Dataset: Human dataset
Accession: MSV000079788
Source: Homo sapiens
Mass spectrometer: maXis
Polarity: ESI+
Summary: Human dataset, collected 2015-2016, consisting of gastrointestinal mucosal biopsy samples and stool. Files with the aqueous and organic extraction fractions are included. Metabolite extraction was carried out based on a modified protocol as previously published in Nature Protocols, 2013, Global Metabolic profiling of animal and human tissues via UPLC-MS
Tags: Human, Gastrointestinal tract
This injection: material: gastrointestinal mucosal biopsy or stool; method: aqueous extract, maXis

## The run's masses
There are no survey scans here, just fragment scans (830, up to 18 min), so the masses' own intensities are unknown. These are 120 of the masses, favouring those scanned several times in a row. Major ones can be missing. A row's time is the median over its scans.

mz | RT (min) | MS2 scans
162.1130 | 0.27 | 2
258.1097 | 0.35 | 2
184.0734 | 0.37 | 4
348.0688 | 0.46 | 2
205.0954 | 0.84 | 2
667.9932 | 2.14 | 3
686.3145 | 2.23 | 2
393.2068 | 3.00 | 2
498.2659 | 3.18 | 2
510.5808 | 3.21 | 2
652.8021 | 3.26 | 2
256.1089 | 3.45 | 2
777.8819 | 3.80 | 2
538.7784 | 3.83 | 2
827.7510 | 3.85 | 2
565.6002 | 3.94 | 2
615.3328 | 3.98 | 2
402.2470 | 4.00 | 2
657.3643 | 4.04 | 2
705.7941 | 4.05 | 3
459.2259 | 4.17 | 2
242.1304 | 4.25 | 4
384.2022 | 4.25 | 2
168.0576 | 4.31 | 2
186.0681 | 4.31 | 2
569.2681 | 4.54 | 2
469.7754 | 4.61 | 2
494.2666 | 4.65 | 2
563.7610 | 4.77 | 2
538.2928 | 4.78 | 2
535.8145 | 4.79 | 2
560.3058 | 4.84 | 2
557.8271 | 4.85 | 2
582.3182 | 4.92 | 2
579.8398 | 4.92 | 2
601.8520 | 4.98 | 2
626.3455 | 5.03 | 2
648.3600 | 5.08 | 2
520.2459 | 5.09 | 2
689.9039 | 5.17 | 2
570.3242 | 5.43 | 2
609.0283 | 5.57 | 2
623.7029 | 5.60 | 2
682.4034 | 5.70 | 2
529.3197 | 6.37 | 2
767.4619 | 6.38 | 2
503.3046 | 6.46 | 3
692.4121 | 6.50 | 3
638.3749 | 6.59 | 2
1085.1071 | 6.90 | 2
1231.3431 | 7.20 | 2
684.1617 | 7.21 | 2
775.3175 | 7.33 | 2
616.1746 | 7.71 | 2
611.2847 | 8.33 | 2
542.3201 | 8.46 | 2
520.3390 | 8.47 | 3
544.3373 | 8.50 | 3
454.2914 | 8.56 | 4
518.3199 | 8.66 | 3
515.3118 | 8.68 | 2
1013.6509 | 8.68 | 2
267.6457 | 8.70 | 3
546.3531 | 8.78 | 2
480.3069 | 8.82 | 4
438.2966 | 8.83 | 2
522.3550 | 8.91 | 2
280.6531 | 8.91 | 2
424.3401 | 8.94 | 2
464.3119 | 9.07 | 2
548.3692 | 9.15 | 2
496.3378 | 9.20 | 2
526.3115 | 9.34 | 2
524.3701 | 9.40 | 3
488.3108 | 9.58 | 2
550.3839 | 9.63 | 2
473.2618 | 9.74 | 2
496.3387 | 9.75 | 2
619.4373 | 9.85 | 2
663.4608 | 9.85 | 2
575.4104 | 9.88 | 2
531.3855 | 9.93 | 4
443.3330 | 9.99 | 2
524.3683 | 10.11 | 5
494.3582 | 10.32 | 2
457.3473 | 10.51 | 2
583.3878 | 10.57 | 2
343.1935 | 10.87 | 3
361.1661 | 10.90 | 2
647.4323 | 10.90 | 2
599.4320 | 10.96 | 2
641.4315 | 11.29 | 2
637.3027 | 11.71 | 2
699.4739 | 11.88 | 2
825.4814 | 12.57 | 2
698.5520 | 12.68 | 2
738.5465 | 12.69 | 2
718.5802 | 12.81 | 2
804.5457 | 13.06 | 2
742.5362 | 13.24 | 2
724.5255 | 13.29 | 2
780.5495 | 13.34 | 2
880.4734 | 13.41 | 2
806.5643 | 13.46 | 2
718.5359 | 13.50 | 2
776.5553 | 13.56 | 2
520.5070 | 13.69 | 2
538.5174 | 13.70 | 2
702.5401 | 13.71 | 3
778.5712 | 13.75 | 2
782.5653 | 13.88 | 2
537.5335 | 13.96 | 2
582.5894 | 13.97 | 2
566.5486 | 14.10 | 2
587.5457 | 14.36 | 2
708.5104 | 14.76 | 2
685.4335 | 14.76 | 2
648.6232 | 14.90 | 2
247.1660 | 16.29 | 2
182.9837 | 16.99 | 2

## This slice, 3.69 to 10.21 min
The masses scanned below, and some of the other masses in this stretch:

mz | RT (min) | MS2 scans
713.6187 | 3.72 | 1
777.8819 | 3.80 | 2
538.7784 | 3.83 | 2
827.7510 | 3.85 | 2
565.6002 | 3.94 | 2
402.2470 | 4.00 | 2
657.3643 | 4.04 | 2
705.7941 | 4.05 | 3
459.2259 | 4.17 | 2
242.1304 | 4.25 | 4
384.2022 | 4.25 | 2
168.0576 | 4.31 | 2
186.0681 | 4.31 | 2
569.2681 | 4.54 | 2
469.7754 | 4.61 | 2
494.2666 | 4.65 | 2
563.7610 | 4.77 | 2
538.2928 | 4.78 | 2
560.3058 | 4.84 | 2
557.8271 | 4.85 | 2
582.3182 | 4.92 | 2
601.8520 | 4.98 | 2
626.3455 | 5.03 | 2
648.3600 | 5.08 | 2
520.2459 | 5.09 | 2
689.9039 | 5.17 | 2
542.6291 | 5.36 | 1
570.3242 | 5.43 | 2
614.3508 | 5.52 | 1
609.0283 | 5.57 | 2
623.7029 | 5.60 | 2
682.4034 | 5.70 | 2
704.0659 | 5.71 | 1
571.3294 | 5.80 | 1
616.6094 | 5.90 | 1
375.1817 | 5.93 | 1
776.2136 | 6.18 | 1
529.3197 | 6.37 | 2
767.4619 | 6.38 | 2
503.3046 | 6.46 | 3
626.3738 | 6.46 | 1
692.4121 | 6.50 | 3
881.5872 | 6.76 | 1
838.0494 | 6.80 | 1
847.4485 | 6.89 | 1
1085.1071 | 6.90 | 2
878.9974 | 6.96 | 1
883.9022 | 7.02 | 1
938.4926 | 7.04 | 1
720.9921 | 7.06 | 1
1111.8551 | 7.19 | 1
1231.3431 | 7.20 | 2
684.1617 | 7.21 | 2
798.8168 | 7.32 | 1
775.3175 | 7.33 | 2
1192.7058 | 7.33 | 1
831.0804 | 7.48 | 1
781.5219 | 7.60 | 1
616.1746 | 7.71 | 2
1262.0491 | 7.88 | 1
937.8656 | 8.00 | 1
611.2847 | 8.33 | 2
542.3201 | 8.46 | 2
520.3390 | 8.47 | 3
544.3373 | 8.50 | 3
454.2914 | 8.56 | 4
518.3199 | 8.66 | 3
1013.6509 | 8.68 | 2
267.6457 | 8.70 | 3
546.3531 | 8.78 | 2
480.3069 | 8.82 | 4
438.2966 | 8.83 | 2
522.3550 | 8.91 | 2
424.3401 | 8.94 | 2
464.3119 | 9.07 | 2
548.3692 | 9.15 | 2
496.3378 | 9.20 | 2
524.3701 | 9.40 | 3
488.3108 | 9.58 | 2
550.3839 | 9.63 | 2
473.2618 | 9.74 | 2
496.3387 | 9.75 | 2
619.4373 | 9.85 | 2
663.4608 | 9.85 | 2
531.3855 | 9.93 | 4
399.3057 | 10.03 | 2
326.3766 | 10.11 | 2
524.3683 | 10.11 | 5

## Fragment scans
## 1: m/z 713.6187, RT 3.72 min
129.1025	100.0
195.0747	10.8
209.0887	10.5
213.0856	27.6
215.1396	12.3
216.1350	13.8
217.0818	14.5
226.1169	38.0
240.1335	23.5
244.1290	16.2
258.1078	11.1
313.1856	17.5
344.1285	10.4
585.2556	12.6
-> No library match. No confident formula.

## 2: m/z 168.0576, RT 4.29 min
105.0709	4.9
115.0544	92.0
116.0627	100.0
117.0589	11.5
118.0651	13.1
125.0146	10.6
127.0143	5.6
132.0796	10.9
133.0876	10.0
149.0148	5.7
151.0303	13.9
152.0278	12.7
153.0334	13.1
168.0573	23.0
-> The ion is C9H11ClN+. Class: Benzene and substituted derivatives. May be an in-source fragment.
Assigned peaks:
  m/z 105.0709 C8H9+ (CH2ClN lost)
  m/z 125.0146 C7H6Cl+ (C2H5N lost)
  m/z 132.0796 C9H10N+ (HCl lost)
  m/z 151.0303 C9H8Cl+ (NH3 lost)
  m/z 168.0573 C9H11ClN+ (precursor)

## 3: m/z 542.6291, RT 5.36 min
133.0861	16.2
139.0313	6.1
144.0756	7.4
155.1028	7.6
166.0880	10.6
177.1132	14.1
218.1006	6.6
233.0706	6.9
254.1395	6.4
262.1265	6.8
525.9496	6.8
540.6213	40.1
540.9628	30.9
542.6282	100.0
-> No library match. No confident formula. Low-mass fragments fit 144.0756 C5H10N3O2+.

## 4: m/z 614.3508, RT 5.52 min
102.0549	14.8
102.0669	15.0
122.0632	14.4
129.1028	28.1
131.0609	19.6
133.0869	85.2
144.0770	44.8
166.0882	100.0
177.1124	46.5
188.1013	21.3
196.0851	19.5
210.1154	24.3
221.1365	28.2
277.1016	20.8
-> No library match. No confident formula. Low-mass fragments fit 129.1028 C6H13N2O+, 102.0549 C4H8NO2+.

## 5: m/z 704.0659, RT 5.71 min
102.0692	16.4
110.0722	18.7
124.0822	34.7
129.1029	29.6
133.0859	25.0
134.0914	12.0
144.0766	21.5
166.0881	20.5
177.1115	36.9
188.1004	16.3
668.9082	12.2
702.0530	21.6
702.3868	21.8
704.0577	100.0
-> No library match. No confident formula. Low-mass fragments fit 129.1029 C6H13N2O+.

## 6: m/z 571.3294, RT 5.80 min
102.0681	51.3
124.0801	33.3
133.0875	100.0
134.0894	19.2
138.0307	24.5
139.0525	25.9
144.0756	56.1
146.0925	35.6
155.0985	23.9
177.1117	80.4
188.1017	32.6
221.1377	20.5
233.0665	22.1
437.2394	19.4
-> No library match. No confident formula. Low-mass fragments fit 144.0756 C5H10N3O2+.

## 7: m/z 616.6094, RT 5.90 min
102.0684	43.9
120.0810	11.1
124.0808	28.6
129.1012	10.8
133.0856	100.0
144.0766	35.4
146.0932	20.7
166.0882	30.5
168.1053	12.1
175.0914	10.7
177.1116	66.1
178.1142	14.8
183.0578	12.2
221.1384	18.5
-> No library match. No confident formula. Low-mass fragments fit 120.0810 C8H10N+.

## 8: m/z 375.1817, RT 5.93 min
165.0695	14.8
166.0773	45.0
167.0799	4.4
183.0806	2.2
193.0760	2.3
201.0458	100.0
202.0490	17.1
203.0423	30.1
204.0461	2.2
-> Level 2: Hydroxyzine | C21H27ClN2O2 | [M+H]+ | OCCOCCN1CCN(C(c2ccccc2)c2ccc(Cl)cc2)CC1. Class: Benzene and substituted derivatives.
Assigned peaks:
  m/z 165.0695 C13H9+
  m/z 183.0806 C13H11O+

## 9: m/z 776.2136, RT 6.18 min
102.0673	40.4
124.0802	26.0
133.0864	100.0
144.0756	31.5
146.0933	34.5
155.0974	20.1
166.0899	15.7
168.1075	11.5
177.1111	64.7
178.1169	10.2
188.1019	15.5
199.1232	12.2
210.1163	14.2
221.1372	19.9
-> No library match. No confident formula. Low-mass fragments fit 144.0756 C5H10N3O2+.

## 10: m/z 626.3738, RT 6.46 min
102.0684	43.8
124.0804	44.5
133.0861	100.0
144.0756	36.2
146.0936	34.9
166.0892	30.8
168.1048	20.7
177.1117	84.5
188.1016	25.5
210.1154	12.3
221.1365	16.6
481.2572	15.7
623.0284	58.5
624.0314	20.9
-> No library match. No confident formula. Low-mass fragments fit 144.0756 C5H10N3O2+.

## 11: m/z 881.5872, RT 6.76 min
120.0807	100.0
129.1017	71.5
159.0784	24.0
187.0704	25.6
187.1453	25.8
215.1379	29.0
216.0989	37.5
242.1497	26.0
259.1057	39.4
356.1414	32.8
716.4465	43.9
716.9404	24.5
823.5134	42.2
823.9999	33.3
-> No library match. No confident formula. Low-mass fragments fit 120.0807 C8H10N+. Commonly read as 120.0807 (phenylalanine immonium), though other structures fit.

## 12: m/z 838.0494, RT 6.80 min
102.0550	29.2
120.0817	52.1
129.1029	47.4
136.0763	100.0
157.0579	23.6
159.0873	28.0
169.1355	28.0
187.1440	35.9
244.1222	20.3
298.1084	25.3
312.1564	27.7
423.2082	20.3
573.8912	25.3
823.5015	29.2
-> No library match. No confident formula. Low-mass fragments fit 136.0763 C8H10NO+, 129.1029 C6H13N2O+, 120.0817 C8H10N+, 102.0550 C4H8NO2+. Commonly read as 136.0763 (tyrosine immonium), 120.0817 (phenylalanine immonium), though other structures fit.

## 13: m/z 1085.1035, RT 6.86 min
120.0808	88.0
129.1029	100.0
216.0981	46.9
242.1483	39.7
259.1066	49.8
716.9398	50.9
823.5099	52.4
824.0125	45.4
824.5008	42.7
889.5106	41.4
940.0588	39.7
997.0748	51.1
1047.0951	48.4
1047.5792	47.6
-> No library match. No confident formula. Low-mass fragments fit 129.1029 C6H13N2O+, 120.0808 C8H10N+. Commonly read as 120.0808 (phenylalanine immonium), though other structures fit.

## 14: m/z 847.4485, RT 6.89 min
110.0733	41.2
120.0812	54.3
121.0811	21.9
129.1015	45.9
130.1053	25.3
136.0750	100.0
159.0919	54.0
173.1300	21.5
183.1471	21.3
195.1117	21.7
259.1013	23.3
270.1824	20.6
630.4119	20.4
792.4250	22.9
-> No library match. No confident formula. Low-mass fragments fit 120.0812 C8H10N+. Commonly read as 120.0812 (phenylalanine immonium), though other structures fit.

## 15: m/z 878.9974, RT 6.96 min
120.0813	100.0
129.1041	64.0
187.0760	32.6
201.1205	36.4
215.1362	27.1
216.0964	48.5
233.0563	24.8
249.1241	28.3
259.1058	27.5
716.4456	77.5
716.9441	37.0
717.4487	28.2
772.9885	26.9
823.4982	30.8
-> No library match. No confident formula. Mass differences fit C6H10O5 to 716.9441. Low-mass fragments fit 120.0813 C8H10N+. Commonly read as 120.0813 (phenylalanine immonium), though other structures fit.

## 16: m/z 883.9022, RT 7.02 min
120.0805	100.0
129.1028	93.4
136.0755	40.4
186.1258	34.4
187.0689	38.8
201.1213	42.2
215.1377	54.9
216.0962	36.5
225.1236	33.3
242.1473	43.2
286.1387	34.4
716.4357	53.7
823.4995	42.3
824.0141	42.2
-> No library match. No confident formula. Low-mass fragments fit 129.1028 C6H13N2O+, 120.0805 C8H10N+. Commonly read as 120.0805 (phenylalanine immonium), though other structures fit.

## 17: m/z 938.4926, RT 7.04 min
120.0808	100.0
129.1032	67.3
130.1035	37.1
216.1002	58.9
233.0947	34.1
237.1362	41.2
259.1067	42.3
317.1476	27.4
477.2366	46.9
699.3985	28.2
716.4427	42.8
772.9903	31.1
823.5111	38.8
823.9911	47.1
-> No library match. No confident formula. Low-mass fragments fit 129.1032 C6H13N2O+, 120.0808 C8H10N+. Commonly read as 120.0808 (phenylalanine immonium), though other structures fit.

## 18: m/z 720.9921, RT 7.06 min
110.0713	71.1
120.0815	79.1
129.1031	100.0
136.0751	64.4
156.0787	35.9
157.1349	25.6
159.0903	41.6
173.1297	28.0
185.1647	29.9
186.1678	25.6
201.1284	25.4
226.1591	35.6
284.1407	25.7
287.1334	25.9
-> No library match. No confident formula. Low-mass fragments fit 129.1031 C6H13N2O+, 120.0815 C8H10N+. Commonly read as 120.0815 (phenylalanine immonium), though other structures fit.

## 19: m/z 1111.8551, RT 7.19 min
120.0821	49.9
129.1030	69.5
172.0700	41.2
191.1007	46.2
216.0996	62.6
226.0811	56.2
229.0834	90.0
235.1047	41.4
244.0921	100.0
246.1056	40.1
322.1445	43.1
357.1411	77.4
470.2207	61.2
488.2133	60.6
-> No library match. No confident formula. Low-mass fragments fit 172.0700 C6H10N3O3+, 129.1030 C6H13N2O+.

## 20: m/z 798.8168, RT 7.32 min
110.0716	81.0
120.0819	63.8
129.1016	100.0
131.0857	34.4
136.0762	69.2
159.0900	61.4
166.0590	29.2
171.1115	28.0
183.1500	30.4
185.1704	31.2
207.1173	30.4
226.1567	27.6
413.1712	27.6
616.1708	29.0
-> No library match. No confident formula. Low-mass fragments fit 136.0762 C8H10NO+, 131.0857 C10H11+. Commonly read as 136.0762 (tyrosine immonium), though other structures fit.

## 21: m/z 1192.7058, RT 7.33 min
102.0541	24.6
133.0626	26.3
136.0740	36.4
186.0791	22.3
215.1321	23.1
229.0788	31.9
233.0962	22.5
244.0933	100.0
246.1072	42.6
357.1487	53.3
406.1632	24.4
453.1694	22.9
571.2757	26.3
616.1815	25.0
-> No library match. No confident formula. Low-mass fragments fit 102.0541 C4H8NO2+.

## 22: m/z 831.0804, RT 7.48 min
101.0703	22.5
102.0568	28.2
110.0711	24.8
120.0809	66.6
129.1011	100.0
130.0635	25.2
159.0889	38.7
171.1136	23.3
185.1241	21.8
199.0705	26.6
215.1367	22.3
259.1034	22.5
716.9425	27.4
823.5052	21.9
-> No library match. No confident formula. Low-mass fragments fit 120.0809 C8H10N+, 101.0703 C4H9N2O+. Commonly read as 120.0809 (phenylalanine immonium), though other structures fit.

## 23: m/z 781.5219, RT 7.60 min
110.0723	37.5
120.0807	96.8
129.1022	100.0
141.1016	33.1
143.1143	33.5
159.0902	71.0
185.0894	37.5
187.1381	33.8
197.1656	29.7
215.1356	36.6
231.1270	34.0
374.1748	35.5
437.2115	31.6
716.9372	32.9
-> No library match. No confident formula. Low-mass fragments fit 120.0807 C8H10N+. Commonly read as 120.0807 (phenylalanine immonium), though other structures fit.

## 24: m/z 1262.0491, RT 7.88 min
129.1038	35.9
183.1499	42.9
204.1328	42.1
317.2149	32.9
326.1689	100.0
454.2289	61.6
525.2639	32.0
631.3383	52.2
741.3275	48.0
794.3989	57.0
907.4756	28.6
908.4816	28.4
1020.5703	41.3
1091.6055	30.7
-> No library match. No confident formula.

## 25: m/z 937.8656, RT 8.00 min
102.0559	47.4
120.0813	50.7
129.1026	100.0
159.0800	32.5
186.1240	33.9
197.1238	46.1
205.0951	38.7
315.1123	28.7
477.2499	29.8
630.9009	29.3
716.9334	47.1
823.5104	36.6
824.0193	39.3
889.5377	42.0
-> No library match. No confident formula. Low-mass fragments fit 120.0813 C8H10N+, 102.0559 C4H8NO2+. Commonly read as 120.0813 (phenylalanine immonium), though other structures fit.

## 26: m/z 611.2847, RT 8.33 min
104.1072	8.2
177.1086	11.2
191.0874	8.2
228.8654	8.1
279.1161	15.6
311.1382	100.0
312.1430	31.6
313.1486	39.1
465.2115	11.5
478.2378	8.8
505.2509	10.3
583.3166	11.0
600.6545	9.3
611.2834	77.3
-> Ion formula probably C35H39N4O6+.
Assigned peaks:
  m/z 104.1072 C5H14NO+
  m/z 279.1161 C22H15+
  m/z 311.1382 C18H19N2O3+
  m/z 313.1486 C13H21N4O5+
  m/z 465.2115 C25H29N4O5+
  m/z 478.2378 C32H32NO3+
  m/z 505.2509 C33H33N2O3+
  m/z 611.2834 C35H39N4O6+ (precursor)

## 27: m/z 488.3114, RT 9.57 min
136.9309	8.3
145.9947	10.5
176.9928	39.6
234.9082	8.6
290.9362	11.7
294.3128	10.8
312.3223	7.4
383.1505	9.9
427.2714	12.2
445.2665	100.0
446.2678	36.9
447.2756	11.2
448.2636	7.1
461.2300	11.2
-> A weak lead: LPE O-18:1, C23H48NO6P, [M+Na]+.
Assigned peaks:
  m/z 294.3128 C20H40N+
  m/z 445.2665 C21H43NaO6P+ (C2H5N lost)

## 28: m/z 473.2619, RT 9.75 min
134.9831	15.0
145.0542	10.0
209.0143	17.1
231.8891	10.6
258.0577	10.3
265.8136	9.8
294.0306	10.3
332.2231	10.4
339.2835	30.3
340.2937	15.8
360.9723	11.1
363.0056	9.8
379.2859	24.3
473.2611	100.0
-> Ion formula probably C22H43NaO7P+. A better scan would help confirm this.

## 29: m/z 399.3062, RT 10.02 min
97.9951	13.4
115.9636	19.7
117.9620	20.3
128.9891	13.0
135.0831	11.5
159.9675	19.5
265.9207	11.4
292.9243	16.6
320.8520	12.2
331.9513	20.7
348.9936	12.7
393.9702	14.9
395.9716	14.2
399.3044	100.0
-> Ion formula probably C21H44NaO5+. Another ion of the same compound would help confirm this. Much of the strong signal is not assigned to this ion.

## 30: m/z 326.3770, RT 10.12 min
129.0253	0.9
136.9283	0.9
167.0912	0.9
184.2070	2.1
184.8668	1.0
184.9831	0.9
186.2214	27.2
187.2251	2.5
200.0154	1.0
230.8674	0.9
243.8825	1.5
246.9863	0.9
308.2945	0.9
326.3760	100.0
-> [M]+ of C22H48N; a weak lead is Didecyl-dimethylammonium, CCCCCCCCCC[N+](C)(C)CCCCCCCCCC or something close to it. Class: Organonitrogen compounds.
Assigned peaks:
  m/z 184.2070 C12H26N+
  m/z 186.2214 C12H28N+
  m/z 326.3760 C22H48N+ (precursor)

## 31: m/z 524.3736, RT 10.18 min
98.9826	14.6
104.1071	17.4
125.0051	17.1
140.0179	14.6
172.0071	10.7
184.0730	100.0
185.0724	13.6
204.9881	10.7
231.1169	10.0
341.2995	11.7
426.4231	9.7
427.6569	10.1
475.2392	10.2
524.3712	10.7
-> The ion is C26H55NO7P+. A better scan would help confirm this.
Assigned peaks:
  m/z 98.9826 H4O4P+
  m/z 104.1071 C5H14NO+
  m/z 184.0730 C5H15NO4P+
  m/z 524.3712 C26H55NO7P+ (precursor)

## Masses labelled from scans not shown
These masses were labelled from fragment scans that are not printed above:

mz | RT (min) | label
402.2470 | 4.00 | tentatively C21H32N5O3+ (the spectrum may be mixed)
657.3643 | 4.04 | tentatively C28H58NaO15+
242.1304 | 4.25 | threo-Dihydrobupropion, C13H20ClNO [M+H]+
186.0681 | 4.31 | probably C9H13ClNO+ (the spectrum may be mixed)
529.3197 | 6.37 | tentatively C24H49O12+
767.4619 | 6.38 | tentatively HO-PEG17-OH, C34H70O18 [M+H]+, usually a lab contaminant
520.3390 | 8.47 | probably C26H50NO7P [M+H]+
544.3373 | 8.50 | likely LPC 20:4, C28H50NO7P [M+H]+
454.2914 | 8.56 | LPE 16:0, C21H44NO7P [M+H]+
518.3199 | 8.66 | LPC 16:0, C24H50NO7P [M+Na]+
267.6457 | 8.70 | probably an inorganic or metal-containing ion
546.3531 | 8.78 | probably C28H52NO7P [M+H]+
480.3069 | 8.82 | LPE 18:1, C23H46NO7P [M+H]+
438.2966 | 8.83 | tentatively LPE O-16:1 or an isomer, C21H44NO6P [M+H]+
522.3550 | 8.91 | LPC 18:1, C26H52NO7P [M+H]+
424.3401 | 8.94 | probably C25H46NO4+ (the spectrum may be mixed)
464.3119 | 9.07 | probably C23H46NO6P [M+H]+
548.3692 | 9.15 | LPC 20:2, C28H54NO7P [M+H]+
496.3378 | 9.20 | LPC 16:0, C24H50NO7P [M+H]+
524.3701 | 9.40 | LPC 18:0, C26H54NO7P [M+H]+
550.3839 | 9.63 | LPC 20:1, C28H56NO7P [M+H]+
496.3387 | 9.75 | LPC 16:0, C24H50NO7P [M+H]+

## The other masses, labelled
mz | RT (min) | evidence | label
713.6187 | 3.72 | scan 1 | unknown
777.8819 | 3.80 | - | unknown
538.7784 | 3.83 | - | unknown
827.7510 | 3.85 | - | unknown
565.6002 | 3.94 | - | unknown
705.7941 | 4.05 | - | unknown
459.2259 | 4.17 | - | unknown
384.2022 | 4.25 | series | likely a PEG-type polymer or detergent, one of a series 44.026 Da apart in neutral mass
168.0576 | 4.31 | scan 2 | C9H11ClN+
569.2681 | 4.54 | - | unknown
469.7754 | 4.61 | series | likely a PEG-type polymer or detergent, one of a series 44.026 Da apart in neutral mass
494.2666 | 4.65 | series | likely a PEG-type polymer or detergent, one of a series 44.026 Da apart in neutral mass
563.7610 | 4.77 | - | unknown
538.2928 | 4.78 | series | likely a PEG-type polymer or detergent, one of a series 44.026 Da apart in neutral mass
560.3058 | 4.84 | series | likely a PEG-type polymer or detergent, one of a series 44.026 Da apart in neutral mass
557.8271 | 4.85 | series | likely a PEG-type polymer or detergent, one of a series 44.026 Da apart in neutral mass
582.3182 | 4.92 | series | likely a PEG-type polymer or detergent, one of a series 44.026 Da apart in neutral mass
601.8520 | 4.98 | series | likely a PEG-type polymer or detergent, one of a series 44.026 Da apart in neutral mass
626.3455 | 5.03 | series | likely a PEG-type polymer or detergent, one of a series 44.026 Da apart in neutral mass
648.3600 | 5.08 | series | likely a PEG-type polymer or detergent, one of a series 44.026 Da apart in neutral mass
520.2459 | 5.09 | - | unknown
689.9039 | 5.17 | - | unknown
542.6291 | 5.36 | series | likely a PEG-type polymer or detergent, one of a series 44.026 Da apart in neutral mass
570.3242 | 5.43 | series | likely a PEG-type polymer or detergent, one of a series 44.026 Da apart in neutral mass
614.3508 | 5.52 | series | likely a PEG-type polymer or detergent, one of a series 44.026 Da apart in neutral mass
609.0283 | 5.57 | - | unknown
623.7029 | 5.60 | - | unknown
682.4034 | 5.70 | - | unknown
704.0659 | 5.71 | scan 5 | unknown
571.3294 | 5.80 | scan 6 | unknown
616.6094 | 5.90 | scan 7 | unknown
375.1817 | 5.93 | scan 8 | putatively Hydroxyzine, C21H27ClN2O2 [M+H]+
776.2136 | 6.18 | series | likely a PEG-type polymer or detergent, one of a series 44.026 Da apart in neutral mass
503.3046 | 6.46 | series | likely a PEG-type polymer or detergent, one of a series 44.026 Da apart in neutral mass
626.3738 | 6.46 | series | likely a PEG-type polymer or detergent, one of a series 44.026 Da apart in neutral mass
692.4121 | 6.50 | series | likely a PEG-type polymer or detergent, one of a series 44.026 Da apart in neutral mass
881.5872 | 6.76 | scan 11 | unknown
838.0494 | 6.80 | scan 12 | unknown
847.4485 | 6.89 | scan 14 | unknown
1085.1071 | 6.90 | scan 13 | unknown
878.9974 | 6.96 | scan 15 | unknown
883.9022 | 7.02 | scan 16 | unknown
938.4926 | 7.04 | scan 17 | unknown
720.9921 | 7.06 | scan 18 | unknown
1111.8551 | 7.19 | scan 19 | unknown
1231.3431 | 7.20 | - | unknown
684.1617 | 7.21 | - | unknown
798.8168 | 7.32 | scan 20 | unknown
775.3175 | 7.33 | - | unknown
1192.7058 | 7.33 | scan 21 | unknown
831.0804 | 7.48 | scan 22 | unknown
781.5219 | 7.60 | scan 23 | unknown
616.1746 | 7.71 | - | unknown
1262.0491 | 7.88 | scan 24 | unknown
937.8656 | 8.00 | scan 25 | unknown
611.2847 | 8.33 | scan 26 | tentatively C35H39N4O6+
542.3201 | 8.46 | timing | probably [M+Na]+ of the molecule that gives 520.3390 (C26H50NO7P)
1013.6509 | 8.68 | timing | probably [2M+Na]+ of the molecule that gives 518.3199 (LPC 16:0)
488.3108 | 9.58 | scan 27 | tentatively LPE O-18:1, C23H48NO6P [M+Na]+
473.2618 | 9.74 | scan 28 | tentatively C22H43NaO7P+
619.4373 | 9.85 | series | likely a PEG-type polymer or detergent, one of a series 44.026 Da apart in neutral mass
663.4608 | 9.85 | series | likely a PEG-type polymer or detergent, one of a series 44.026 Da apart in neutral mass
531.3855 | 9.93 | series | likely a PEG-type polymer or detergent, one of a series 44.026 Da apart in neutral mass
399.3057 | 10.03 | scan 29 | tentatively C21H44NaO5+ (the spectrum may be mixed), in a PEG-type series, so probably a contaminant
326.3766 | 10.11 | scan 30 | tentatively Didecyl-dimethylammonium or an isomer, C22H48N [M]+, usually a lab contaminant
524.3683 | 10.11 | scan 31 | probably C26H55NO7P+

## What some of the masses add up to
- At 8.47 min, 2 masses probably come from one molecule, C26H50NO7P: 520.3390 [M+H]+ and 542.3201 [M+Na]+.
- At 8.66 min, 2 masses probably come from one molecule, LPC 16:0 (C24H50NO7P): 518.3199 [M+Na]+ and 1013.6509 [2M+Na]+.